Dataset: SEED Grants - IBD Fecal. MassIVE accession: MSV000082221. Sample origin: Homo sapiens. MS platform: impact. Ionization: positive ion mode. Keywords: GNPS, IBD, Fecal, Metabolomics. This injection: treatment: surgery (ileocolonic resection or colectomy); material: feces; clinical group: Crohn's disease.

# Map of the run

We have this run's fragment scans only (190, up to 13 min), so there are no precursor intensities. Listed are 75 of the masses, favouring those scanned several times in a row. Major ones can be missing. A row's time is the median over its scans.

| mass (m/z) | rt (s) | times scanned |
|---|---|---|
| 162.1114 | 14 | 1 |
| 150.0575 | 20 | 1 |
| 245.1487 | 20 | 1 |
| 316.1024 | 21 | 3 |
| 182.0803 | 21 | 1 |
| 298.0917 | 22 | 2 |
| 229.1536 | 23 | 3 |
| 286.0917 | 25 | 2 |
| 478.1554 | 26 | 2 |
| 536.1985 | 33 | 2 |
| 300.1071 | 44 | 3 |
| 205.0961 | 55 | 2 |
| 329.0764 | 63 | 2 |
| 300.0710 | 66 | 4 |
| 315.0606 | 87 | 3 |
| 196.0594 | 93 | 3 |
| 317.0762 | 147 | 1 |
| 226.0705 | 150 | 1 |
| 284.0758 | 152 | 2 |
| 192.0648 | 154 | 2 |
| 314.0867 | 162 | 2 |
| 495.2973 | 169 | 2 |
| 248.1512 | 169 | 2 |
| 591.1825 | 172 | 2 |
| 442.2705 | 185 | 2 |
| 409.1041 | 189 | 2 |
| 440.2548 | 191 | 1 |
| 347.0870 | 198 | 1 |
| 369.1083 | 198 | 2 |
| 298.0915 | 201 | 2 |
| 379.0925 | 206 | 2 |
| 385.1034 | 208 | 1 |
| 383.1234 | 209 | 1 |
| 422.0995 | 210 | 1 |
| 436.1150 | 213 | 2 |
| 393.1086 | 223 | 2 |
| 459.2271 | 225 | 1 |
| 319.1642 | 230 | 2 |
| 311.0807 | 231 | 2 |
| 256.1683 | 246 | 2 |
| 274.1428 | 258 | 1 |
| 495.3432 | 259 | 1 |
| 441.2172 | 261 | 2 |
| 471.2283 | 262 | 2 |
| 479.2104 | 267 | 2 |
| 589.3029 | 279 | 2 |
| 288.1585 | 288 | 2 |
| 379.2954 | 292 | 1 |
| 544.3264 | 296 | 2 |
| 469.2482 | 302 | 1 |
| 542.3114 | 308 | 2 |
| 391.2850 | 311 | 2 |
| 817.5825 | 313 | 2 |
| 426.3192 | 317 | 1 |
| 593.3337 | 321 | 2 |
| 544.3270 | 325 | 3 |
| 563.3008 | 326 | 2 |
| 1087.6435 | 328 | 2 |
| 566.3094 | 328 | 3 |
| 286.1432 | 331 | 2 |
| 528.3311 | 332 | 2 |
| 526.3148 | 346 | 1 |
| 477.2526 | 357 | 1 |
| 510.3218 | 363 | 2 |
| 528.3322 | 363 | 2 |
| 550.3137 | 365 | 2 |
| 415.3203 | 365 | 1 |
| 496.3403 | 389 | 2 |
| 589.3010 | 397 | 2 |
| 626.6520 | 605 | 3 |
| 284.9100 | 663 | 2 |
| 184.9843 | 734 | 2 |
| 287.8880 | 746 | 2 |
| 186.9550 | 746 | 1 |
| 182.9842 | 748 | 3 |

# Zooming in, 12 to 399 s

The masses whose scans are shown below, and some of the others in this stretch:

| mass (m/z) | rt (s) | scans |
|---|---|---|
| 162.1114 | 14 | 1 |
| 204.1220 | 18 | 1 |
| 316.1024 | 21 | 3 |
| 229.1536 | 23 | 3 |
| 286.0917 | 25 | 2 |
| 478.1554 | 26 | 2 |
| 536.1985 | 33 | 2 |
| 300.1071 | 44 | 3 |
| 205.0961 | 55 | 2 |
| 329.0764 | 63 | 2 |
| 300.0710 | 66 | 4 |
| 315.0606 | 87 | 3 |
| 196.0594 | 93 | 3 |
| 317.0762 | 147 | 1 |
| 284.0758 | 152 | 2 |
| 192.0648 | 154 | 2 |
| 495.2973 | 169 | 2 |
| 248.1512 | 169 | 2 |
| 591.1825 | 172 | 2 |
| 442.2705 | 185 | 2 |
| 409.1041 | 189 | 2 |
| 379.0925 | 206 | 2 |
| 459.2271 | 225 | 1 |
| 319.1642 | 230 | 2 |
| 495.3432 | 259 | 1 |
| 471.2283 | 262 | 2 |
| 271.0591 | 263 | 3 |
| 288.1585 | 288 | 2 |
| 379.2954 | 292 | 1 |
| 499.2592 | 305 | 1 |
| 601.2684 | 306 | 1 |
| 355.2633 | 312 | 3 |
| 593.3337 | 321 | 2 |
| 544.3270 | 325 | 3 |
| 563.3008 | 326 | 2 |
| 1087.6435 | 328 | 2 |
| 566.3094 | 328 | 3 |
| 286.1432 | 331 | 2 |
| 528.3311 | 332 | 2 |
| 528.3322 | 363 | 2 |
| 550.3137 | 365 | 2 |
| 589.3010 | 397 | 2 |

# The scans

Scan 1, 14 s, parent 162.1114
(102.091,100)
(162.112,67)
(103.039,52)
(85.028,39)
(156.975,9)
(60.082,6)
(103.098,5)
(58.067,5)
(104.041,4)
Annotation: Ion formula C7H16NO3+; adduct and structure open. Confidence 1.00.
Peak assignments: m/z 60.082 C3H10N+; m/z 85.028 C4H5O2+; m/z 102.091 C5H12NO+ loss of C2H4O2; m/z 103.039 C4H7O3+ loss of C3H9N; m/z 162.112 C7H16NO3+ precursor

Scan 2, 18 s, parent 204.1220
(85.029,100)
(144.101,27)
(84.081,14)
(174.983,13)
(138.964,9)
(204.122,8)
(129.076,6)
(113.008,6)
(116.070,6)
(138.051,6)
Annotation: Ion formula C9H18NO4+; adduct and structure open. Confidence 1.00.
Peak assignments: m/z 84.081 C5H10N+; m/z 85.029 C4H5O2+; m/z 116.070 C5H10NO2+ loss of C4H8O2; m/z 144.101 C7H14NO2+ loss of C2H4O2; m/z 204.122 C9H18NO4+ precursor

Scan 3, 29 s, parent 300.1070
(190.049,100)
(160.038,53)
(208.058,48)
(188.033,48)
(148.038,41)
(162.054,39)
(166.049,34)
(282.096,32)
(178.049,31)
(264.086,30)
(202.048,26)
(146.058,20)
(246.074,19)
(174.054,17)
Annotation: Likely formula C13H17NO7 ([M+H]+, ion C13H18NO7+). Confidence 0.93.
Peak assignments: m/z 146.058 C9H8NO+; m/z 148.038 C8H6NO2+; m/z 160.038 C9H6NO2+; m/z 162.054 C9H8NO2+; m/z 166.049 C8H8NO3+; m/z 174.054 C10H8NO2+; m/z 178.049 C9H8NO3+; m/z 188.033 C10H6NO3+; m/z 190.049 C10H8NO3+; m/z 202.048 C11H8NO3+; m/z 208.058 C10H10NO4+ loss of C3H8O3; m/z 246.074 C13H12NO4+ loss of 3 H2O; m/z 264.086 C13H14NO5+ loss of 2 H2O; m/z 282.096 C13H16NO6+ loss of H2O

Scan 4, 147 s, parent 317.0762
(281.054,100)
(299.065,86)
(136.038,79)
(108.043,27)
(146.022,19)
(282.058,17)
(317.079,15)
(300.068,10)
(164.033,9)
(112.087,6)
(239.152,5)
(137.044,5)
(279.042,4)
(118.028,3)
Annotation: C15H13N2O6+ fits the precursor's mass; [M+H]+ of C15H12N2O6. Structure not assigned.
Peak assignments: m/z 108.043 C6H6NO+; m/z 136.038 C7H6NO2+; m/z 164.033 C8H6NO3+; m/z 281.054 C15H9N2O4+ loss of 2 H2O; m/z 299.065 C15H11N2O5+ loss of H2O

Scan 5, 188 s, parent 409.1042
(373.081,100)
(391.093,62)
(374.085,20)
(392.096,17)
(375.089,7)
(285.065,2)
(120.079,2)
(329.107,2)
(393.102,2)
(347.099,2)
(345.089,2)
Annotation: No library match. Formula candidates: C19H19F2N2O4S+ 0.77; C21H17N2O7+ 0.23. Top candidate: [M+H]+ of C19H18F2N2O4S. Assuming C19H19F2N2O4S+: peaks explained: 391.093 C19H17F2N2O3S+, 373.081 C19H15F2N2O2S+. Losses from the precursor: H2O to 391.093, 2 H2O to 373.081.

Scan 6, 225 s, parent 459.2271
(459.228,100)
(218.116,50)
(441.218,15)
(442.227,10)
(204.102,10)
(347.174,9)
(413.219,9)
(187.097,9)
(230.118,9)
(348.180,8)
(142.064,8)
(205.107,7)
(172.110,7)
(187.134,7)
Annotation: Tentative composition C28H31N2O4+. Confidence 0.56.
Peak assignments: m/z 142.064 C10H8N+; m/z 172.110 C12H14N+; m/z 204.102 C12H14NO2+; m/z 218.116 C13H16NO2+; m/z 230.118 C14H16NO2+; m/z 347.174 C22H23N2O2+; m/z 413.219 C27H29N2O2+ loss of CH2O2; m/z 441.218 C28H29N2O3+ loss of H2O; m/z 459.228 C28H31N2O4+ precursor

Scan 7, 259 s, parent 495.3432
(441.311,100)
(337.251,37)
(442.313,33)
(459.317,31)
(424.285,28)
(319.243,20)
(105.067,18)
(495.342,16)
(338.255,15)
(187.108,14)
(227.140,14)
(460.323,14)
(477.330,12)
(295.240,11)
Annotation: C27H47N2O6+ fits the precursor's mass; [M+H]+ of C27H46N2O6. Structure not assigned.
Peak assignments: m/z 187.108 C8H15N2O3+; m/z 227.140 C16H19O+; m/z 319.243 C24H31+; m/z 337.251 C24H33O+; m/z 424.285 C27H38NO3+; m/z 441.311 C27H41N2O3+ loss of 3 H2O; m/z 459.317 C27H43N2O4+ loss of 2 H2O; m/z 477.330 C27H45N2O5+ loss of H2O; m/z 495.342 C27H47N2O6+ precursor

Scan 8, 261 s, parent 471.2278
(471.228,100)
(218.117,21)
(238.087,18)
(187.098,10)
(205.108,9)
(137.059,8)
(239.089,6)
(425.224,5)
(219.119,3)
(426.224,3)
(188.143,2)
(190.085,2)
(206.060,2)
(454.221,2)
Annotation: Tentative composition C29H31N2O4+. Confidence 0.63.
Peak assignments: m/z 137.059 C8H9O2+; m/z 188.143 C13H18N+; m/z 190.085 C11H12NO2+; m/z 206.060 C14H8NO+; m/z 218.117 C13H16NO2+; m/z 471.228 C29H31N2O4+ precursor

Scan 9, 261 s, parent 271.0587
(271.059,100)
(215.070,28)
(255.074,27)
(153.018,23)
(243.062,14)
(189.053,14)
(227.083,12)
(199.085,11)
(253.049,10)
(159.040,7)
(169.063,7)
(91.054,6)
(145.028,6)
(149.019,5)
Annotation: Ion formula C15H11O5+; adduct and structure open. Confidence 0.98.
Peak assignments: m/z 91.054 C7H7+; m/z 145.028 C9H5O2+; m/z 153.018 C7H5O4+; m/z 169.063 C12H9O+; m/z 189.053 C11H9O3+ loss of C4H2O2; m/z 215.070 C13H11O3+ loss of C2O2; m/z 243.062 C14H11O4+ loss of CO; m/z 253.049 C15H9O4+ loss of H2O; m/z 271.059 C15H11O5+ precursor

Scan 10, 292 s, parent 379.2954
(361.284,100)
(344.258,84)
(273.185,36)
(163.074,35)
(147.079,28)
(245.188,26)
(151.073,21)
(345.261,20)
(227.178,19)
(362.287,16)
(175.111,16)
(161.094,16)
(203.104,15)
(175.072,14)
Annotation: Likely formula C22H38N2O3 ([M+H]+, ion C22H39N2O3+). Confidence 0.77.
Peak assignments: m/z 147.079 C10H11O+; m/z 151.073 C9H11O2+; m/z 161.094 C11H13O+; m/z 163.074 C10H11O2+; m/z 175.111 C12H15O+; m/z 203.104 C13H15O2+; m/z 245.188 C17H25O+; m/z 344.258 C22H34NO2+ loss of H2O + NH3; m/z 361.284 C22H37N2O2+ loss of H2O

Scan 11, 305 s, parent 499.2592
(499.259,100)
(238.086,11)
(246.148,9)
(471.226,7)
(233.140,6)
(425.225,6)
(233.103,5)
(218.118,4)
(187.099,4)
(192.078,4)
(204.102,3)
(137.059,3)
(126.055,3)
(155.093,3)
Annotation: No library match. Formula: undetermined. Losses from the precursor: C2H4 to 471.226. Small ions: 126.055 C6H8NO2+.

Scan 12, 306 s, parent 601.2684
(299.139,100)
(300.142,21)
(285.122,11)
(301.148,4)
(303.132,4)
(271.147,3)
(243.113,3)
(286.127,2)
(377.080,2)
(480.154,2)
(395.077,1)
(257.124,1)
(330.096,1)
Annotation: Ion formula C33H37N4O7+; adduct and structure open. Confidence 0.95. Class: Tetrapyrroles and derivatives.
Peak assignments: m/z 285.122 C16H17N2O3+

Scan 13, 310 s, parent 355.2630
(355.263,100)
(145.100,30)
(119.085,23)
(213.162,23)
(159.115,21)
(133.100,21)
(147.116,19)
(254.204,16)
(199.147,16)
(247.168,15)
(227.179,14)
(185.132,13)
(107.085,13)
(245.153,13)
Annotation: Ion formula C24H35O2+; adduct and structure open. Confidence 1.00. Class: Steroids and steroid derivatives. May be an in-source fragment.
Peak assignments: m/z 107.085 C8H11+; m/z 119.085 C9H11+; m/z 133.100 C10H13+; m/z 145.100 C11H13+; m/z 147.116 C11H15+; m/z 159.115 C12H15+; m/z 185.132 C14H17+; m/z 199.147 C15H19+; m/z 213.162 C16H21+; m/z 227.179 C17H23+; m/z 245.153 C16H21O2+; m/z 247.168 C16H23O2+; m/z 355.263 C24H35O2+ precursor

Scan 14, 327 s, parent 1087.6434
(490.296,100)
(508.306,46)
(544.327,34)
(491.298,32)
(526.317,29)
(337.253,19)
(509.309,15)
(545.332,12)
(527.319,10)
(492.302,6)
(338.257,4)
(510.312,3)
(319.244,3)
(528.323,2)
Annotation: Ion formula C62H91N2O14+; adduct and structure open. Confidence 0.92. Class: Steroids and steroid derivatives.
Peak assignments: m/z 337.253 C24H33O+
Possible structures for C31H45NO7 [2M+H]+ (probability): 0.18 CC(CCC(=O)Nc1ccc(O)c(C(=O)O)c1)C1CCC2C3C(O)CC4CC(O)CCC4(C)C3CC(O)C12C (in silico); 0.82 not listed

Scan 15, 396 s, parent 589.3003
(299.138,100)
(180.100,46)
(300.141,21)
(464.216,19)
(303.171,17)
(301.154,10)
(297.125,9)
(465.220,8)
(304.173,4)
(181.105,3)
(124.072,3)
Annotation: [M+H]+ of C33H40N4O6; a weak lead is C=CC1=C(C)C(Cc2[nH]c(Cc3[nH]c(C=C4NC(=O)C(C)=C4CC)c(C)c3CCC(=O)O)c(CCC(=O)O)c2C)NC1=O or something close to it. Confidence 0.51. Class: Tetrapyrroles and derivatives.
Peak assignments: m/z 180.100 C10H14NO2+; m/z 297.125 C22H17O+; m/z 299.138 C17H19N2O3+

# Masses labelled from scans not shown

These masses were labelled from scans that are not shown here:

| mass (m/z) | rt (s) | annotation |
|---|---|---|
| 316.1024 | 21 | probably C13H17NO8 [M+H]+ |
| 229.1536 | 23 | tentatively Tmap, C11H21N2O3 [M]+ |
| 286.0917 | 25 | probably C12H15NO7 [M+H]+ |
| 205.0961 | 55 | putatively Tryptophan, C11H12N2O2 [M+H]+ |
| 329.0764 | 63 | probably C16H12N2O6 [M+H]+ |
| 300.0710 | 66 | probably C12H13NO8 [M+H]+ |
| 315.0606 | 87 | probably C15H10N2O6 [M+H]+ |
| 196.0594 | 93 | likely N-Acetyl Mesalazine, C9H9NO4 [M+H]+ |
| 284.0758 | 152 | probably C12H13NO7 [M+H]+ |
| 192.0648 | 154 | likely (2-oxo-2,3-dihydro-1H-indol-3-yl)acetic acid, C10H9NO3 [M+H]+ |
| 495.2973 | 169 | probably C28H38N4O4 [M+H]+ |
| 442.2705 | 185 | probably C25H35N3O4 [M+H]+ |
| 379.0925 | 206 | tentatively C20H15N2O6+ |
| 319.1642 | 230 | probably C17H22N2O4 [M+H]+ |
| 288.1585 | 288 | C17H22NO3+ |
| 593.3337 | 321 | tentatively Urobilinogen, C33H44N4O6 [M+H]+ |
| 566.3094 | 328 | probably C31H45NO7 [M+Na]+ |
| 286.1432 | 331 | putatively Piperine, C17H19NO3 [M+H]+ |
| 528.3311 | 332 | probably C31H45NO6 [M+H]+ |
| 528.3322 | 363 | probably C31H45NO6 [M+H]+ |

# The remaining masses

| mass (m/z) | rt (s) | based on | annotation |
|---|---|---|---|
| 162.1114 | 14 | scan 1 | C7H16NO3+ |
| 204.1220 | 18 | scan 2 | C9H18NO4+ |
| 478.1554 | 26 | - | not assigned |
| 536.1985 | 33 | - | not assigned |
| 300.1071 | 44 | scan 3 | probably C13H17NO7 [M+H]+ |
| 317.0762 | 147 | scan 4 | probably C15H12N2O6 [M+H]+ |
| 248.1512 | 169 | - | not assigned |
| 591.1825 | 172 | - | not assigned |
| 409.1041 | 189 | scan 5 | not assigned |
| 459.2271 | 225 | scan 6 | tentatively C28H31N2O4+ |
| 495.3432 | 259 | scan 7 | probably C27H46N2O6 [M+H]+ |
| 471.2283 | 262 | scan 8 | tentatively C29H31N2O4+ |
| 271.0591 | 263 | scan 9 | C15H11O5+ |
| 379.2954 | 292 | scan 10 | probably C22H38N2O3 [M+H]+ |
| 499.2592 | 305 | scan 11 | not assigned |
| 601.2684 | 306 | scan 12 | C33H37N4O7+ |
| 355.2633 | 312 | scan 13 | C24H35O2+ |
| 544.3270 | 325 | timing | probably [M+H]+ of the molecule that gives 566.3094 (C31H45NO7) |
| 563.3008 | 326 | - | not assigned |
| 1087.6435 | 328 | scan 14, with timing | probably [2M+H]+ of the molecule that gives 566.3094 (C31H45NO7) |
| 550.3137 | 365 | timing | probably [M+Na]+ of the molecule that gives 528.3322 (C31H45NO6) |
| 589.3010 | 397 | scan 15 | tentatively C=CC1=C(C)C(Cc2[nH]c(Cc3[nH]c(C=C4NC(=O)C(C)=C4CC)c(C)c3CCC(=O)O)c(CCC(=O)O)c2C)NC1=O or an isomer, C33H40N4O6 [M+H]+ |

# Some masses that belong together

- At 328 s, 3 masses probably come from one molecule, C31H45NO7: 566.3094 [M+Na]+, 544.3270 [M+H]+ and 1087.6435 [2M+H]+.
- At 363 s, 2 masses probably come from one molecule, C31H45NO6: 528.3322 [M+H]+ and 550.3137 [M+Na]+.